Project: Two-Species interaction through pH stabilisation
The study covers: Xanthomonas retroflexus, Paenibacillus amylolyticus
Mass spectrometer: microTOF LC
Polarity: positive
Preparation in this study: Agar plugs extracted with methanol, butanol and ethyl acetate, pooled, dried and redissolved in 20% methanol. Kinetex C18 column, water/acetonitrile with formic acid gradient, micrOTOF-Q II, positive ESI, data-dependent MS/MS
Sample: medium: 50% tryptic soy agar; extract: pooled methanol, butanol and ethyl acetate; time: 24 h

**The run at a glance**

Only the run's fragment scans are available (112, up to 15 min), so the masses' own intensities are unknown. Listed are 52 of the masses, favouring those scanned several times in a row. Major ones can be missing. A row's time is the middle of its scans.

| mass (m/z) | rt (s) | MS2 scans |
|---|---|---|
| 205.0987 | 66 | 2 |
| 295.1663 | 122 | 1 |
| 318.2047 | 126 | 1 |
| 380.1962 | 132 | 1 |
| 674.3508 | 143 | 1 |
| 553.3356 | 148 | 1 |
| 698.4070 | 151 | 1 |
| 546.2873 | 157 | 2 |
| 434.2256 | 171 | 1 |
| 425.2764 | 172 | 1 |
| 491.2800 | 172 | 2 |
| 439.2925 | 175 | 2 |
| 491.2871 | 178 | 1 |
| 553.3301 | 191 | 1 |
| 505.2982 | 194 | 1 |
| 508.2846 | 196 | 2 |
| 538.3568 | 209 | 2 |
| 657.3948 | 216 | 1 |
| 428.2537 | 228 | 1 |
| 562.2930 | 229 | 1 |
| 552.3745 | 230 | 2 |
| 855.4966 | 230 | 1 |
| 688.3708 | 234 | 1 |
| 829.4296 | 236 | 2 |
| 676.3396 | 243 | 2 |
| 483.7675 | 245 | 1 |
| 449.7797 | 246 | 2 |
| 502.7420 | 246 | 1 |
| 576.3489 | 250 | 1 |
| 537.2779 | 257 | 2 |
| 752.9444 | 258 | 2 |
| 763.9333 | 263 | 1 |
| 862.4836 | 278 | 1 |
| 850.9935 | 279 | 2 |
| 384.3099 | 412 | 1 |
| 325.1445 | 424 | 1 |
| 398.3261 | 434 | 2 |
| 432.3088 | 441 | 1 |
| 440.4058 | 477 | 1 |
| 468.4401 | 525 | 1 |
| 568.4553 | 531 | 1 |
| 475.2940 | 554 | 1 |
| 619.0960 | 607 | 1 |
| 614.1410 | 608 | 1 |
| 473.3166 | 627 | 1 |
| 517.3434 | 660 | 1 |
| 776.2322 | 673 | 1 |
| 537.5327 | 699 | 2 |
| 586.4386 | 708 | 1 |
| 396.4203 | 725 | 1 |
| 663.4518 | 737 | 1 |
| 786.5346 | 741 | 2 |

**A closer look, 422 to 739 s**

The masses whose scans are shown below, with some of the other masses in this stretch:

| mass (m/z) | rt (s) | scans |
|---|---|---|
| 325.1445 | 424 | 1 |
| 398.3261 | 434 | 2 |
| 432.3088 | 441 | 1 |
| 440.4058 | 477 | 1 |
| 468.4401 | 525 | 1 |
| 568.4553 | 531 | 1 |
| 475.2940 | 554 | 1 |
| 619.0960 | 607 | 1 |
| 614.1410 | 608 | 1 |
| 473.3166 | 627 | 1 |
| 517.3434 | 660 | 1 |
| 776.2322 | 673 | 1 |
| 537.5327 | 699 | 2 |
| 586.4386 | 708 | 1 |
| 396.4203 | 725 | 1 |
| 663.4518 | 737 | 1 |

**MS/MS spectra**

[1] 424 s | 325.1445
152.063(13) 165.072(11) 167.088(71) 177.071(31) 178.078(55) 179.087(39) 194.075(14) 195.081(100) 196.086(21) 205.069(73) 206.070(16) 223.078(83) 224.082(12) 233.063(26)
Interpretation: C20H21O4+; most likely C20H20O4 as [M+H]+. No structure assigned.
Fragment ions:
165.072 C13H9+
167.088 C13H11+
177.071 C14H9+
179.087 C14H11+
195.081 C14H11O+
223.078 C15H11O2+
Structure candidates for C20H20O4 [M+H]+, most likely first:
diethyl (E)-2,3-diphenylbut-2-enedioate, CCOC(=O)C(=C(C(=O)OCC)c1ccccc1)c1ccccc1 (0.34)
not listed (0.66)

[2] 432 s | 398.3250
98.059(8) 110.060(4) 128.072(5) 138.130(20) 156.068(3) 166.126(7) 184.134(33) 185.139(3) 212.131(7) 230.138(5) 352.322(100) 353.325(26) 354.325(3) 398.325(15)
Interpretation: Ion formula probably C23H44NO4+.
Fragment ions:
98.059 C5H8NO+
110.060 C6H8NO+
128.072 C6H10NO2+
138.130 C9H16N+
184.134 C10H18NO2+
212.131 C11H18NO3+
230.138 C11H20NO4+
352.322 C22H42NO2+ (loss of CH2O2)
398.325 C23H44NO4+ precursor

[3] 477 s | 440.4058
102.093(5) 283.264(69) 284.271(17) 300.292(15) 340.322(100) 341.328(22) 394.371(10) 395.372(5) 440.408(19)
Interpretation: C27H54NO3+; most likely C27H53NO3 as [M+H]+. No structure assigned. A better scan would help confirm this.
Fragment ions:
102.093 C5H12NO+
283.264 C18H35O2+
300.292 C18H38NO2+
340.322 C21H42NO2+
394.371 C25H48NO2+ (loss of C2H6O)
440.408 C27H54NO3+ precursor
Structure candidates for C27H53NO3 [M+H]+, most likely first:
CCCCCCCCCCCCCCCC(=O)OCCN1C(C)(C)CC(O)CC1(C)C (in silico) (0.15)
not listed (0.85)

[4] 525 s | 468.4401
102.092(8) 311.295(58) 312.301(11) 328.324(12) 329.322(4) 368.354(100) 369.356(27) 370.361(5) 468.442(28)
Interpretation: [M+H]+ of C29H57NO3; a weak lead is CCCCCCCCCCCCCCCCCC(=O)OCCN1C(C)(C)CC(O)CC1(C)C or something close to it. Likely class: Fatty Acyls.
Fragment ions:
102.092 C5H12NO+
311.295 C20H39O2+
328.324 C20H42NO2+
368.354 C23H46NO2+
468.442 C29H58NO3+ precursor

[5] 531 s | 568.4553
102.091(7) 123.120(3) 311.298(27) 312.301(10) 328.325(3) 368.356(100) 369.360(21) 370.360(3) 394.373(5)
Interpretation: C33H62NO6+; most likely C33H61NO6 as [M+H]+. No structure assigned.
Fragment ions:
102.091 C5H12NO+
311.298 C20H39O2+
368.356 C23H46NO2+
394.373 C25H48NO2+
Structure candidates for C33H61NO6 [M+H]+, most likely first:
CCCCCCCCCCCCCCCCCC(=O)OCCN1C(C)(C)CC(OC(=O)CCC(=O)O)CC1(C)C (in silico) (0.21)
not listed (0.79)

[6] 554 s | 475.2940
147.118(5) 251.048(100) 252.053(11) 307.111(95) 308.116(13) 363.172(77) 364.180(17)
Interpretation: Tentatively bis(2,4-ditert-butylphenyl) hydrogen phosphate, CC(C)(C)c1ccc(OP(=O)(O)Oc2ccc(C(C)(C)C)cc2C(C)(C)C)c(C(C)(C)C)c1 (C28H43O4P, [M+H]+). Likely class: Organic phosphoric acids and derivatives.
Fragment ions:
147.118 C11H15+
307.111 C16H20O4P+
363.172 C20H28O4P+
Structure candidates for C28H43O4P [M+H]+, most likely first:
bis(2,4-ditert-butylphenyl) hydrogen phosphate, CC(C)(C)c1ccc(OP(=O)(O)Oc2ccc(C(C)(C)C)cc2C(C)(C)C)c(C(C)(C)C)c1 (0.57)
not listed (0.43)

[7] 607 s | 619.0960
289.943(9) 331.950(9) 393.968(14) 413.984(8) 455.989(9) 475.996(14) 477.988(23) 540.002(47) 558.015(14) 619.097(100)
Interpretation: Likely inorganic or metal-containing ion. A better scan would help confirm this.

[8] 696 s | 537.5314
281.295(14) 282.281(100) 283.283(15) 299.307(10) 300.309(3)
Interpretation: [M+H]+ of C34H68N2O2; a weak lead is N-[2-(hexadecanoylamino)ethyl]hexadecanamide, CCCCCCCCCCCCCCCC(=O)NCCNC(=O)CCCCCCCCCCCCCCC or something close to it. Likely class: Fatty Acyls.
Fragment ions:
281.295 C18H37N2+
282.281 C18H36NO+
299.307 C18H39N2O+

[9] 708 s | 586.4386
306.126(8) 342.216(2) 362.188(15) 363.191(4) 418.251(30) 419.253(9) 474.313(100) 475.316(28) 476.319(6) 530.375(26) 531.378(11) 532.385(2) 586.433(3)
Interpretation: C36H61NO3P+; most likely C36H60NO3P as [M+H]+. No structure assigned. Likely class: Benzene and substituted derivatives.
Fragment ions:
306.126 C16H21NO3P+
362.188 C20H29NO3P+
418.251 C24H37NO3P+
474.313 C28H45NO3P+
530.375 C32H53NO3P+ (loss of C4H8)
Structure candidates for C36H60NO3P [M+H]+, most likely first:
CCCCN(CCCC)P(=O)(Oc1ccc(C(C)(C)C)cc1C(C)(C)C)Oc1ccc(C(C)(C)C)cc1C(C)(C)C (in silico) (0.11)
CC(C)(C)c1cc(C(C)(C)C)c(OP(N)(=O)Oc2c(C(C)(C)C)cc(C(C)(C)C)cc2C(C)(C)C)c(C(C)(C)C)c1 (in silico) (0.03)
not listed (0.86)

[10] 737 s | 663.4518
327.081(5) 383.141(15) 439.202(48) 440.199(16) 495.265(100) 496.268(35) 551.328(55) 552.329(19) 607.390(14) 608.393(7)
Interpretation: Likely Tris(2,4-di-tert-butylphenyl)phosphate, CC(C)(C)c1ccc(OP(=O)(Oc2ccc(C(C)(C)C)cc2C(C)(C)C)Oc2ccc(C(C)(C)C)cc2C(C)(C)C)c(C(C)(C)C)c1 (C42H63O4P, [M+H]+). Likely class: Organic phosphoric acids and derivatives.
Fragment ions:
383.141 C22H24O4P+
439.202 C26H32O4P+
495.265 C30H40O4P+
551.328 C34H48O4P+
607.390 C38H56O4P+ (loss of C4H8)
Structure candidates for C42H63O4P [M+H]+, most likely first:
Tris(2,4-di-tert-butylphenyl)phosphate, CC(C)(C)c1ccc(OP(=O)(Oc2ccc(C(C)(C)C)cc2C(C)(C)C)Oc2ccc(C(C)(C)C)cc2C(C)(C)C)c(C(C)(C)C)c1 (0.84)
not listed (0.16)

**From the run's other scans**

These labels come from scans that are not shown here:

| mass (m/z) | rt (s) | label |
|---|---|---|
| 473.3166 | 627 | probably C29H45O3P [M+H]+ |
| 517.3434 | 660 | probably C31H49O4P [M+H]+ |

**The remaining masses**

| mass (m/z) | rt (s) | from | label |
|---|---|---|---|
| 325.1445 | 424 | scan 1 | probably C20H20O4 [M+H]+ |
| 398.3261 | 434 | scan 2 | tentatively C23H44NO4+ |
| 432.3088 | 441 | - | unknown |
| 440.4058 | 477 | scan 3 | probably C27H53NO3 [M+H]+ |
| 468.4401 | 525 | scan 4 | tentatively CCCCCCCCCCCCCCCCCC(=O)OCCN1C(C)(C)CC(O)CC1(C)C or an isomer, C29H57NO3 [M+H]+, usually a lab contaminant |
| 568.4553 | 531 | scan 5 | probably C33H61NO6 [M+H]+ |
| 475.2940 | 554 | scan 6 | tentatively bis(2,4-ditert-butylphenyl) hydrogen phosphate, C28H43O4P [M+H]+, usually a lab contaminant |
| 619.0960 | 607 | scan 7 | probably an inorganic or metal-containing ion |
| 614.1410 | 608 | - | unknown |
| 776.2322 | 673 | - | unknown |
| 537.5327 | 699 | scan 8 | tentatively N-[2-(hexadecanoylamino)ethyl]hexadecanamide or an isomer, C34H68N2O2 [M+H]+, usually a lab contaminant |
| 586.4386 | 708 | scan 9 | probably C36H60NO3P [M+H]+ |
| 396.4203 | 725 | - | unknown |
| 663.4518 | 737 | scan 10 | likely Tris(2,4-di-tert-butylphenyl)phosphate, C42H63O4P [M+H]+, usually a lab contaminant |